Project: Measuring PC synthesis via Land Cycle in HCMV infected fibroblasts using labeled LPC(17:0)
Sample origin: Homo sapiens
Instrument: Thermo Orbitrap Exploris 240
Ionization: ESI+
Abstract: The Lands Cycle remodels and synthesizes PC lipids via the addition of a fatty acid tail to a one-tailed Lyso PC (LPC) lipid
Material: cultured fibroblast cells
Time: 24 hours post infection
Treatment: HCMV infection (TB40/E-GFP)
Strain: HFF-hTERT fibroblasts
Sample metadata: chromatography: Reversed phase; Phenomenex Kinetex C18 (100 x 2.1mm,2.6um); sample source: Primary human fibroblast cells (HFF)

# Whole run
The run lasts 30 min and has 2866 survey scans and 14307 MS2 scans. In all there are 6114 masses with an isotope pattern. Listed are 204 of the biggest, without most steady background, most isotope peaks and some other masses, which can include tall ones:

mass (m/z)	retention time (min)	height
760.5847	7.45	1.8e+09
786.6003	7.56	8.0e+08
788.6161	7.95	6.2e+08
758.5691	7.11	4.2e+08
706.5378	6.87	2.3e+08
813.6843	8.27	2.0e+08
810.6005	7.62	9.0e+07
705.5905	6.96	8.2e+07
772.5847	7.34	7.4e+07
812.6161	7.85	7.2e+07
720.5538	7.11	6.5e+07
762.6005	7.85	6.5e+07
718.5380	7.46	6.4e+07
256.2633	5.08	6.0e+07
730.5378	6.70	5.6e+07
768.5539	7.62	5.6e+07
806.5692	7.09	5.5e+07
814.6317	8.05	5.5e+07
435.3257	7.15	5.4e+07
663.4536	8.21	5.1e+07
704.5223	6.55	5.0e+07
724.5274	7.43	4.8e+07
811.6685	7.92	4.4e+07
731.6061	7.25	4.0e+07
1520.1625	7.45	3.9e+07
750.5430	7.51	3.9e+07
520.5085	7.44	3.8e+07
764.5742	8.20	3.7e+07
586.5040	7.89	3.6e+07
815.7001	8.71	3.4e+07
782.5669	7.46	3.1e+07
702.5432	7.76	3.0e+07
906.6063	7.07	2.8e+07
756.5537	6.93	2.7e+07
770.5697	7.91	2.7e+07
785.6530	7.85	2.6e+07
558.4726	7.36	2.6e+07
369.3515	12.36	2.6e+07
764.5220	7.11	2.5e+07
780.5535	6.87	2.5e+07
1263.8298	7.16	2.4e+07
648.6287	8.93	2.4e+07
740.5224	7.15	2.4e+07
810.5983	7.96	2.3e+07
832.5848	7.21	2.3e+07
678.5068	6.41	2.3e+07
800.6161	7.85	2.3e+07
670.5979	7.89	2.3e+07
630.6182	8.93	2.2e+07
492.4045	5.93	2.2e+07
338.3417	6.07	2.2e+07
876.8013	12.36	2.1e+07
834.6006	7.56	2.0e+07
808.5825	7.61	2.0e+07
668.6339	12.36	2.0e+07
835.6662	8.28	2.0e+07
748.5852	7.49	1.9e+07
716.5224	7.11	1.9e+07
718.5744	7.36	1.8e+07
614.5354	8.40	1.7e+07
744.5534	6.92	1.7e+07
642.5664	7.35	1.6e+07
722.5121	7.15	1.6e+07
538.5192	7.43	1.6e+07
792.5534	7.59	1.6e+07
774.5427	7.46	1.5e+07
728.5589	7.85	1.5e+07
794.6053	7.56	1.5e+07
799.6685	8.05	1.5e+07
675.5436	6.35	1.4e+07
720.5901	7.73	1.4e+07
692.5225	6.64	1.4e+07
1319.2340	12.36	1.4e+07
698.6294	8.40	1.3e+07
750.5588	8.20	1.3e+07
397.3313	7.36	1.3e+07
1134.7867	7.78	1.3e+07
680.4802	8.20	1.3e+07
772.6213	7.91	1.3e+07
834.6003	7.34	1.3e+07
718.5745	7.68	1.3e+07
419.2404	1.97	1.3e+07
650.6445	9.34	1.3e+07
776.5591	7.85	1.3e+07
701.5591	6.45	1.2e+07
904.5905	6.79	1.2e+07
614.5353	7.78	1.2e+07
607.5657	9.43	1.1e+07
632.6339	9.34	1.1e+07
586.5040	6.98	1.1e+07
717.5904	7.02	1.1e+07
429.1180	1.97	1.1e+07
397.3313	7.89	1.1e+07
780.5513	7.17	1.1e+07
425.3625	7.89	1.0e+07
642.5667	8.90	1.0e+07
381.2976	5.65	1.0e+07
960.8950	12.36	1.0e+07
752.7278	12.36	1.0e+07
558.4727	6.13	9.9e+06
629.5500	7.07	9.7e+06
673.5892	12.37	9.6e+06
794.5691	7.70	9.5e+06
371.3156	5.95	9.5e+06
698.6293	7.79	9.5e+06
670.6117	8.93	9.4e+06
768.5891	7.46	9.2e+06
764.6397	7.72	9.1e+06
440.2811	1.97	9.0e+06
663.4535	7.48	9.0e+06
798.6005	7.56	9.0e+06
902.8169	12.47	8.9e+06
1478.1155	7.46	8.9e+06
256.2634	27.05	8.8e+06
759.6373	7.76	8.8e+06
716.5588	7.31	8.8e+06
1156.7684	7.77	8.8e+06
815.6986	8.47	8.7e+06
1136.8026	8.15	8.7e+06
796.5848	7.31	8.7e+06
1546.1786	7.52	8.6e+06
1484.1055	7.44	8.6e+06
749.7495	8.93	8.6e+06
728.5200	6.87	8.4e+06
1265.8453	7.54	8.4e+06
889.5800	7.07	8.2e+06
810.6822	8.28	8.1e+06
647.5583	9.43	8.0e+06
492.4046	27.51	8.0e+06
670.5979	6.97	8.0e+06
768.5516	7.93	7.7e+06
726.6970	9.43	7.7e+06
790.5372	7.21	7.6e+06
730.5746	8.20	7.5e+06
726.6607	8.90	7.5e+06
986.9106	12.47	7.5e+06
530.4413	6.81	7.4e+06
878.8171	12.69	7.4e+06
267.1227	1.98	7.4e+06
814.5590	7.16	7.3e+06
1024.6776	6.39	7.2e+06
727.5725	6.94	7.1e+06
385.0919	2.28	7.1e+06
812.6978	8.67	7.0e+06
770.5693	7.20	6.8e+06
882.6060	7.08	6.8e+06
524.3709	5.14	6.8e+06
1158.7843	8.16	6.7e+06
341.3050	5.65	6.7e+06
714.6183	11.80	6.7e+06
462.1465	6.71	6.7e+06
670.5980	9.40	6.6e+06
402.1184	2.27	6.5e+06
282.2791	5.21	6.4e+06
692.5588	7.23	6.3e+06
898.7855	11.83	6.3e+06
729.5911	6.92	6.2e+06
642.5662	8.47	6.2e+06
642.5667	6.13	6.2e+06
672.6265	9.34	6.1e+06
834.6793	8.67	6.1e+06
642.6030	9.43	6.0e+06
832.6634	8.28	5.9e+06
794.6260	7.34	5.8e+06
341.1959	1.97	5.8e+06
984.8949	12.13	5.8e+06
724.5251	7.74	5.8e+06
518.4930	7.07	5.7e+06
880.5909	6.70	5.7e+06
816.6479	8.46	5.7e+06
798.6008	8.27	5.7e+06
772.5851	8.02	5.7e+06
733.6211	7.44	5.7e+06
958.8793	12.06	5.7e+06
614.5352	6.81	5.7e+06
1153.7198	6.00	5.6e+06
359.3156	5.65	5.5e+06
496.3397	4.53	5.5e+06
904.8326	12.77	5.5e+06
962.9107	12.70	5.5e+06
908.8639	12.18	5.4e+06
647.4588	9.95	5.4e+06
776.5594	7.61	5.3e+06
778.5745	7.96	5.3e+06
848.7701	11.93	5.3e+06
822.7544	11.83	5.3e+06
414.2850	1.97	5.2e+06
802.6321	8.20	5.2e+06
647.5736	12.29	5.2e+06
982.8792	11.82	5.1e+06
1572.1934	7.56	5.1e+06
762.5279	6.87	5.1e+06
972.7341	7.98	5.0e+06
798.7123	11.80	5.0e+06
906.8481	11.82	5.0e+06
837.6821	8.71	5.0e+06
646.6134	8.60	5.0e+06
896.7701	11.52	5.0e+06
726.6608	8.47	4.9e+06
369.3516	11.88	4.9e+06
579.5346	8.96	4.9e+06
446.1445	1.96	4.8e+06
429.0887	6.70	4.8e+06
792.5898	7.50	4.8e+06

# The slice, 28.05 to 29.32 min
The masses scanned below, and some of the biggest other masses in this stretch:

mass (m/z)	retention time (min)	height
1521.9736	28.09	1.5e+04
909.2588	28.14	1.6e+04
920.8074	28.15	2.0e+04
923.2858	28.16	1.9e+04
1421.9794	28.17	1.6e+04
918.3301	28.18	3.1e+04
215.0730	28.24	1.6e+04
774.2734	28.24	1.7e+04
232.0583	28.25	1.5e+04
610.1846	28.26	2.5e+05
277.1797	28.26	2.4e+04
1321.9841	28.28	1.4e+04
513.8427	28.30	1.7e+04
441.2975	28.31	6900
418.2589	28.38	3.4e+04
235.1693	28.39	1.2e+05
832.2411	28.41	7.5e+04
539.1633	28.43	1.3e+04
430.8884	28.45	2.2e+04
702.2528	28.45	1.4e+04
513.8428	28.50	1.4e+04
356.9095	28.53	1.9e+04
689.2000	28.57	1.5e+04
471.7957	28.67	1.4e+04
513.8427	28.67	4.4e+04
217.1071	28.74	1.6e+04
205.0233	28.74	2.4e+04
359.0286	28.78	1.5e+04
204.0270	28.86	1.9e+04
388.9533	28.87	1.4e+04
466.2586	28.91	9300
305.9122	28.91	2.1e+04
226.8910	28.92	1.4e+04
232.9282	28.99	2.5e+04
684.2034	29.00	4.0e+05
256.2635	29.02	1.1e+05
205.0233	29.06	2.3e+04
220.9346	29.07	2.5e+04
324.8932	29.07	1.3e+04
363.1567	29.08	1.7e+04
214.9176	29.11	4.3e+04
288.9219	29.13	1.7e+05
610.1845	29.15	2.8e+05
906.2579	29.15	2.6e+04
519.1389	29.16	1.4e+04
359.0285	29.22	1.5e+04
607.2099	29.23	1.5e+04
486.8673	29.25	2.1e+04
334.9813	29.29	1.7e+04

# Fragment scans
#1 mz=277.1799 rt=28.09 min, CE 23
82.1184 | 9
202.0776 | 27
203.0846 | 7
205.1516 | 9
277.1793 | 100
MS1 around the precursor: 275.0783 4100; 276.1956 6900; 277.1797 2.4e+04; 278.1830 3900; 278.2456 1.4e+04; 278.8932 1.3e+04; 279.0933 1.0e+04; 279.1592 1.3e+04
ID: Best ion formula, uncertain: C17H25O3+. A better scan would help confirm this.

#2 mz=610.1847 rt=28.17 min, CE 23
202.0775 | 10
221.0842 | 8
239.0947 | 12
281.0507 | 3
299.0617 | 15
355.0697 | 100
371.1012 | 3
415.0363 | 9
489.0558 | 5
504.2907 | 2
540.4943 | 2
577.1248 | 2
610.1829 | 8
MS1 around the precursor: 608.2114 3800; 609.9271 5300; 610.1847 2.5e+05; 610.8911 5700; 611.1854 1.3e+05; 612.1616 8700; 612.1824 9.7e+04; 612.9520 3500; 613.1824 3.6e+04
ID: Likely siloxane background ion. Confidence 0.95.

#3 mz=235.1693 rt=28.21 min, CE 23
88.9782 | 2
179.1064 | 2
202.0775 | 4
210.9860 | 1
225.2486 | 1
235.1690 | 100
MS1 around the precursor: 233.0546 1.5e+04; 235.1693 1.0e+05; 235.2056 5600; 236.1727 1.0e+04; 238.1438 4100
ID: Best ion formula, uncertain: C15H23O2+.

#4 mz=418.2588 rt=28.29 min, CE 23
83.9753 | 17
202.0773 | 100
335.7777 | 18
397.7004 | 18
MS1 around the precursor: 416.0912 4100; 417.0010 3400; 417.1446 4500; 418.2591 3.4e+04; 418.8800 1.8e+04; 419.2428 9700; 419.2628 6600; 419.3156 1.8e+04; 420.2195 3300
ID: Best ion formula, uncertain: C24H36NO5+. Confidence 0.60.

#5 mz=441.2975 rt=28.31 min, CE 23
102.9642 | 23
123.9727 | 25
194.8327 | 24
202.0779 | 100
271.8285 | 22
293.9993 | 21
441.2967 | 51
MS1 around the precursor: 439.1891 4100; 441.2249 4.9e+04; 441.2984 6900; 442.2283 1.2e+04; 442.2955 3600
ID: Best ion formula, uncertain: C26H42NaO4+. Another ion of the same compound would help confirm this. The spectrum may be mixed.

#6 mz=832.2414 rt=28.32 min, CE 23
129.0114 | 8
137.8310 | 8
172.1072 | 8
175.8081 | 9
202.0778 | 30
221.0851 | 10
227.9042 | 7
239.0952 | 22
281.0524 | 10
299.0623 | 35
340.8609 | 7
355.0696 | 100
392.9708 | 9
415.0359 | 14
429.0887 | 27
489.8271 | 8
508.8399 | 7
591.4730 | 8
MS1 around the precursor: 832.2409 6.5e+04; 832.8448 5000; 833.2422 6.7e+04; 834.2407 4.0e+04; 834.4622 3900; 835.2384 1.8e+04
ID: Likely siloxane background ion. Confidence 0.95.

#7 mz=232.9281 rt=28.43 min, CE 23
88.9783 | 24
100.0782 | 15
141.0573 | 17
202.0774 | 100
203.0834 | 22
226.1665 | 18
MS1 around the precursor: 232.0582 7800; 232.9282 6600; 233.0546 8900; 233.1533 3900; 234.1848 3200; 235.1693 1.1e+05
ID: Best ion formula, uncertain: C5H3ClNaO5S+. Another ion of the same compound would help confirm this. The spectrum may be mixed.

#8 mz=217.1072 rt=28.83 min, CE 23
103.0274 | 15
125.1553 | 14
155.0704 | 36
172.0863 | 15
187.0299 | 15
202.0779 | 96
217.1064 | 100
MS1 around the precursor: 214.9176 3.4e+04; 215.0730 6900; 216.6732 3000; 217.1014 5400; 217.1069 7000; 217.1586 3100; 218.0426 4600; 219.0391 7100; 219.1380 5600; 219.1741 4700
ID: Unknown. The spectrum may be mixed.

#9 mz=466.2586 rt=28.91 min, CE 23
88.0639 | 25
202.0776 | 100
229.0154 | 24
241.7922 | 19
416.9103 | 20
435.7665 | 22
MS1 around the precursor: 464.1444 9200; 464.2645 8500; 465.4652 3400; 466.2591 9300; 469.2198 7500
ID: Tentative formulas, best first: C28H36NO5+, score 0.12.

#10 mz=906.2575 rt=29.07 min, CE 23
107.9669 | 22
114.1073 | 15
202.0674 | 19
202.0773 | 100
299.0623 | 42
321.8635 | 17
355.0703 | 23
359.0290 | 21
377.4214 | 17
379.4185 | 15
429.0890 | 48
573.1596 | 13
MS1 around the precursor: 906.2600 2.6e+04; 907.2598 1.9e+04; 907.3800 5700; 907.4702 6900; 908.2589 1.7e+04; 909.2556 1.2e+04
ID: Likely siloxane background ion. A better scan would help confirm this. Confidence 0.93.

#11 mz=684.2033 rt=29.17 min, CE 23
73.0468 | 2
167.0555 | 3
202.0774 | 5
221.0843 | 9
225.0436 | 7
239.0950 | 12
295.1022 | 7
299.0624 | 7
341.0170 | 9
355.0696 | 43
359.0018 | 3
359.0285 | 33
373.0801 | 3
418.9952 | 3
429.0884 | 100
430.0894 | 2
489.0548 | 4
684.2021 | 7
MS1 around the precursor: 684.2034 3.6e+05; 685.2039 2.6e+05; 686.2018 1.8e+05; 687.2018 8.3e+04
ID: Likely siloxane background ion. Confidence 0.95.

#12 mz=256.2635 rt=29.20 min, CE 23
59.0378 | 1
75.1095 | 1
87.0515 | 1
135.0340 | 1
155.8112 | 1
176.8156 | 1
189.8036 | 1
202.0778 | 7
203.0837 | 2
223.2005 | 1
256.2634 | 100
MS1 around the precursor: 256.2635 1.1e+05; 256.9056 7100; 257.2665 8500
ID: The ion is C16H34NO+. A better scan would help confirm this.

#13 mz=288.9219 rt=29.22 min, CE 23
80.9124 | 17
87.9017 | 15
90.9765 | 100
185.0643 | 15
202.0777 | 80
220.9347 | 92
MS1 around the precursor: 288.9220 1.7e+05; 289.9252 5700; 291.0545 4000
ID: Likely inorganic or metal-containing ion. A better scan would help confirm this. Confidence 0.78.

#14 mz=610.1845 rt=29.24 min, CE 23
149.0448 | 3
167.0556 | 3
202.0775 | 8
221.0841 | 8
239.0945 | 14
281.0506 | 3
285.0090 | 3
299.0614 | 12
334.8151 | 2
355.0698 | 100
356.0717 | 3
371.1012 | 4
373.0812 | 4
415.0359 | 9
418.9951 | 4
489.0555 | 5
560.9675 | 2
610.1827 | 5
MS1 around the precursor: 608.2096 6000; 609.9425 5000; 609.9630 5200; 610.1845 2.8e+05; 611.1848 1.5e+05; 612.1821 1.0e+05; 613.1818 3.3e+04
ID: Likely siloxane background ion. Confidence 0.95.

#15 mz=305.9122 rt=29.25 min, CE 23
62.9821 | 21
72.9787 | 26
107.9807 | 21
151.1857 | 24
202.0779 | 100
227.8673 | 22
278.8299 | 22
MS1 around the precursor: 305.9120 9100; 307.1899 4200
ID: Likely inorganic or metal-containing ion. Confidence 0.65.

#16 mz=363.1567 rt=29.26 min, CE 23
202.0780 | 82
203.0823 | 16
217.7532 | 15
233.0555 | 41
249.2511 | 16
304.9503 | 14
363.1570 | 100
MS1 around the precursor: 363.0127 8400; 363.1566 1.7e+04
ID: Best ion formula, uncertain: C21H24NaO4+. Another ion of the same compound would help confirm this.

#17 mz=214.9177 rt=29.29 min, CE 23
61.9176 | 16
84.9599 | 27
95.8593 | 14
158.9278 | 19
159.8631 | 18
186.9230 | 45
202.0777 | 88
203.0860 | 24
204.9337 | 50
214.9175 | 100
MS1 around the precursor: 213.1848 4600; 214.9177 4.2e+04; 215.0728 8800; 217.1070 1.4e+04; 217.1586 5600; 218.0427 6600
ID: Likely inorganic or metal-containing ion. A better scan would help confirm this. Confidence 0.78.

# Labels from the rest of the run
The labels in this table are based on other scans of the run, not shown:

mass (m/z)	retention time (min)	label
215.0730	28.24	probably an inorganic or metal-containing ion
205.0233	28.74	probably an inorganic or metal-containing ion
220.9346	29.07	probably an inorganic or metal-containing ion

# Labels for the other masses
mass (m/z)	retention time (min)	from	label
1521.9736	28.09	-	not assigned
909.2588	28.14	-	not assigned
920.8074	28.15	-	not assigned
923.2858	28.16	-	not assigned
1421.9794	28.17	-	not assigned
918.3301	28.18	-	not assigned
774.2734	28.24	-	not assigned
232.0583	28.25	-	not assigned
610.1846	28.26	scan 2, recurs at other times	probably a siloxane background ion (perhaps background, or a peak's tail)
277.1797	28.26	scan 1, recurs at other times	tentatively C17H25O3+ (perhaps background, or a peak's tail)
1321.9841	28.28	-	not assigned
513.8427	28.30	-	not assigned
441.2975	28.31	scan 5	tentatively C26H42NaO4+ (the spectrum may be mixed)
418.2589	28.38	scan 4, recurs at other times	tentatively C24H36NO5+ (perhaps background, or a peak's tail)
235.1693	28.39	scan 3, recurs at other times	tentatively C15H23O2+ (perhaps background, or a peak's tail)
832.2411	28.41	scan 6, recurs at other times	probably a siloxane background ion (perhaps background, or a peak's tail)
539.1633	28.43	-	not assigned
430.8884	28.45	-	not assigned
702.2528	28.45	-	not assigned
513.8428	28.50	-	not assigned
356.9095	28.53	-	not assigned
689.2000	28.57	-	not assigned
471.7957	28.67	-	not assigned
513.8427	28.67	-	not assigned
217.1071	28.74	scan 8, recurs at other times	not assigned (perhaps background, or a peak's tail)
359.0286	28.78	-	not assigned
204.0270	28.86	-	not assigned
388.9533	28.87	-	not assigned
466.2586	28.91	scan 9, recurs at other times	not assigned (perhaps background, or a peak's tail)
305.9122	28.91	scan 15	probably an inorganic or metal-containing ion
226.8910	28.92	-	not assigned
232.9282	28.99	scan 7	tentatively C5H3ClNaO5S+ (the spectrum may be mixed)
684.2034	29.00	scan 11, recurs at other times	probably a siloxane background ion (perhaps background, or a peak's tail)
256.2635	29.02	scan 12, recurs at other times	probably C16H34NO+ (perhaps background, or a peak's tail)
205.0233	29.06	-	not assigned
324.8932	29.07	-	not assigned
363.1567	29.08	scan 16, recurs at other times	tentatively C21H24NaO4+ (perhaps background, or a peak's tail)
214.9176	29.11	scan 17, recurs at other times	probably an inorganic or metal-containing ion (perhaps background, or a peak's tail)
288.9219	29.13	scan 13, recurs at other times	probably an inorganic or metal-containing ion (perhaps background, or a peak's tail)
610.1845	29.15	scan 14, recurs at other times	probably a siloxane background ion (perhaps background, or a peak's tail)
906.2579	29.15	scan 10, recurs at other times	probably a siloxane background ion (perhaps background, or a peak's tail)
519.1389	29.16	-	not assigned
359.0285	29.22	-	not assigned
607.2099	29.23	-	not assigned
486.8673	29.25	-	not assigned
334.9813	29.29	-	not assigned